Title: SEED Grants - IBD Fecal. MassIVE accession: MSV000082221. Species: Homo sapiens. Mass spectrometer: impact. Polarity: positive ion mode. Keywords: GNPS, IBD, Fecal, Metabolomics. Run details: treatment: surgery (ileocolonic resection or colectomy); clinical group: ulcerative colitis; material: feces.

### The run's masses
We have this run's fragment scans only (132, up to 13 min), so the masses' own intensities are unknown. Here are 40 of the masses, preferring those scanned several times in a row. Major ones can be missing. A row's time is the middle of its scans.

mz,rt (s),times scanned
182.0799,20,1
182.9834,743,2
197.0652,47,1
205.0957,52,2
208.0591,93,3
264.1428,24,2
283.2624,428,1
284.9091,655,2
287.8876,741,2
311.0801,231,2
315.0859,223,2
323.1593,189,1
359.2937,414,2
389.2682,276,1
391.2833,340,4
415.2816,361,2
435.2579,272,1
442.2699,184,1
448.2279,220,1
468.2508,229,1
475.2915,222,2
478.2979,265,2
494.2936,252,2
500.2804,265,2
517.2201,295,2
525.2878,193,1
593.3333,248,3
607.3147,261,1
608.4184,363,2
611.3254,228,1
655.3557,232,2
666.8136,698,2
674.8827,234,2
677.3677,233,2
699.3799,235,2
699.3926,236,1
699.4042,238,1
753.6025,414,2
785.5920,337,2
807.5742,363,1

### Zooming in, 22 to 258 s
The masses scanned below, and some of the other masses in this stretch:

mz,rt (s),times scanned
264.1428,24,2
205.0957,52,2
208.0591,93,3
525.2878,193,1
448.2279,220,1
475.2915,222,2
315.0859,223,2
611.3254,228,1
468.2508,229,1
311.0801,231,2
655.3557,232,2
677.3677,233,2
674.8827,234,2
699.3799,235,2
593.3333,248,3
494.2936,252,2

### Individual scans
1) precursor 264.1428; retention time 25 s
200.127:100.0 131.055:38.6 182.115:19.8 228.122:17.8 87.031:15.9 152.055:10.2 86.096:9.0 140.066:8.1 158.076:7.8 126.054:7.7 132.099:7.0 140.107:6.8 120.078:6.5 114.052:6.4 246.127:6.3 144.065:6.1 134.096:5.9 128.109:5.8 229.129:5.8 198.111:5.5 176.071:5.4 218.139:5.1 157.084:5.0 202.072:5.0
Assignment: Best ion formula, uncertain: C11H22NO6+. This scan alone may not settle the call.

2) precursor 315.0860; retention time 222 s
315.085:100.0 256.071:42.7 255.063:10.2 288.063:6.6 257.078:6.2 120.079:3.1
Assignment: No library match. No confident formula. Losses from the precursor: C2H4O2 to 255.063. Low-mass fragments fit 120.079 C8H10N+.

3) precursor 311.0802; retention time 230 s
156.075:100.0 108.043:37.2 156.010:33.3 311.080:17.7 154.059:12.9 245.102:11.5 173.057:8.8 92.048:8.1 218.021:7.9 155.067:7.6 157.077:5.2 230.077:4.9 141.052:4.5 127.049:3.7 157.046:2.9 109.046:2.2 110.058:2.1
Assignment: Likely Sulfadimethoxine, COc1cc(NS(=O)(=O)c2ccc(N)cc2)nc(OC)n1 (C12H14N4O4S, [M+H]+). Estimated probability 0.79. Likely class: Benzene and substituted derivatives.
Chance of each structure for C12H14N4O4S [M+H]+: Sulfadimethoxine, COc1cc(NS(=O)(=O)c2ccc(N)cc2)nc(OC)n1 (0.79) | sulphamoprine, COc1cc(OC)nc(NS(=O)(=O)c2ccc(N)cc2)n1 (0.09) | Sulfadoxine, COc1ncnc(NS(=O)(=O)c2ccc(N)cc2)c1OC (0.05) | something else (0.07)
Assigned peaks: 92.048 C6H6N+ (piece *c1ccc(N)cc1) | 108.043 C6H6NO+ | 154.059 C6H8N3O2+ (piece *Nc1cc(OC)nc(OC)n1) | 156.010 C6H6NO2S+ (piece *S(=O)(=O)c1ccc(N)cc1) | 156.075 C6H10N3O2+ (piece *Nc1cc(OC)nc(OC)n1) | 218.021 C6H8N3O4S+ (piece *S(=O)(=O)Nc1cc(OC)nc(OC)n1) | 245.102 C12H13N4O2+ (H2O2S lost) | 311.080 C12H15N4O4S+ (precursor)

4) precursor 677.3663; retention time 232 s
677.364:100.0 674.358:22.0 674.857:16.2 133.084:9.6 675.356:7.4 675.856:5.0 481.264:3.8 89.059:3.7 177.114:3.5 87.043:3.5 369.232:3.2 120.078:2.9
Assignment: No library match. No confident formula. Low-mass fragments fit 89.059 C4H9O2+, 87.043 C4H7O2+. Often a marker: 89.059 (polyethylene glycol unit); isomers are possible.

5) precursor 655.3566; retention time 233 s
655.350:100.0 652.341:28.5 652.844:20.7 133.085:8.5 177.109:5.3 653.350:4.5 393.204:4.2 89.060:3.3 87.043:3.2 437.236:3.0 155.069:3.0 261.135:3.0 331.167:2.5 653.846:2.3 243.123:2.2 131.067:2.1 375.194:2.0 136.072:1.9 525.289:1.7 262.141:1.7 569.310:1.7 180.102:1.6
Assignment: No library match. No confident formula. Low-mass fragments fit 155.069 C8H11O3+, 133.085 C6H13O3+, 87.043 C4H7O2+. Often a marker: 133.085 (polyethylene glycol unit); isomers are possible.

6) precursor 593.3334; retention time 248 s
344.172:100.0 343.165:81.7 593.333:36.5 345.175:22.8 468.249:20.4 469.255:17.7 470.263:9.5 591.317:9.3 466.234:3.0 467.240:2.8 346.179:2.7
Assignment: C33H45N4O6+; most likely C33H44N4O6 as [M+H]+. No structure assigned. Estimated probability 0.88. Likely class: Tetrapyrroles and derivatives.
Chance of each structure for C33H44N4O6 [M+H]+: CCC1=C(C)C(=O)NC1CC1=NC(=Cc2[nH]c(CC3NC(=O)C(CC)C3C)c(C)c2CCC(=O)O)C(CCC(=O)O)=C1C (in silico) (0.12) | CCC=C(C)C(Cc1[nH]c(C=C2N=C(CC3NC(=O)C(C)=C3CC)C(C)=C2CCC(=O)O)c(CCC(=O)O)c1C)NC=O (0.04) | something else (0.84)
Assigned peaks: 343.165 C24H23O2+ | 344.172 C22H22N3O+ | 468.249 C31H34NO3+ | 469.255 C28H37O6+ | 593.333 C33H45N4O6+ (precursor)

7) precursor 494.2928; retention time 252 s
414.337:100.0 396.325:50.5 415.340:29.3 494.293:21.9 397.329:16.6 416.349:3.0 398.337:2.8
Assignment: Best ion formula, uncertain: C27H44NO5S+. This scan alone may not settle the call.

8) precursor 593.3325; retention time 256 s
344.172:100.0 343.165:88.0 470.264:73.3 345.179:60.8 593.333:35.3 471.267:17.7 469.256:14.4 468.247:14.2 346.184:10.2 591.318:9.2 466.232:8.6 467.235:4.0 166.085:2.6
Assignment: C33H45N4O6+; most likely C33H44N4O6 as [M+H]+. No structure assigned. Estimated probability 0.88. Likely class: Tetrapyrroles and derivatives.
Chance of each structure for C33H44N4O6 [M+H]+: CCC1=C(C)C(=O)NC1CC1=NC(=Cc2[nH]c(CC3NC(=O)C(CC)C3C)c(C)c2CCC(=O)O)C(CCC(=O)O)=C1C (in silico) (0.12) | CCC=C(C)C(Cc1[nH]c(C=C2N=C(CC3NC(=O)C(C)=C3CC)C(C)=C2CCC(=O)O)c(CCC(=O)O)c1C)NC=O (0.04) | something else (0.84)
Assigned peaks: 343.165 C24H23O2+ | 344.172 C22H22N3O+ | 345.179 C19H25N2O4+ | 470.264 C31H36NO3+ | 593.333 C33H45N4O6+ (precursor)

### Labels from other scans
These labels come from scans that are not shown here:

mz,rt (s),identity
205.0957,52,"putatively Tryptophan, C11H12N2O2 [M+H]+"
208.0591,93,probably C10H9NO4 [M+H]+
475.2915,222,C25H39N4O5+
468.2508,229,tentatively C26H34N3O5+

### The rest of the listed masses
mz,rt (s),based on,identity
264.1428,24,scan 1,tentatively C11H22NO6+
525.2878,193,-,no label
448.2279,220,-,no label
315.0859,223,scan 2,no label
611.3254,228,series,"likely a PEG-type polymer or detergent, one of a series with steps of C2H4O"
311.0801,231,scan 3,"likely Sulfadimethoxine, C12H14N4O4S [M+H]+, often an added standard"
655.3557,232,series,"likely a PEG-type polymer or detergent, one of a series with steps of C2H4O"
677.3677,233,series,"likely a PEG-type polymer or detergent, one of a series with steps of C2H4O"
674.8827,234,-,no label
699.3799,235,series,"likely a PEG-type polymer or detergent, one of a series with steps of C2H4O"
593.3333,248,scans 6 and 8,probably C33H44N4O6 [M+H]+
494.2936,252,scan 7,tentatively C27H44NO5S+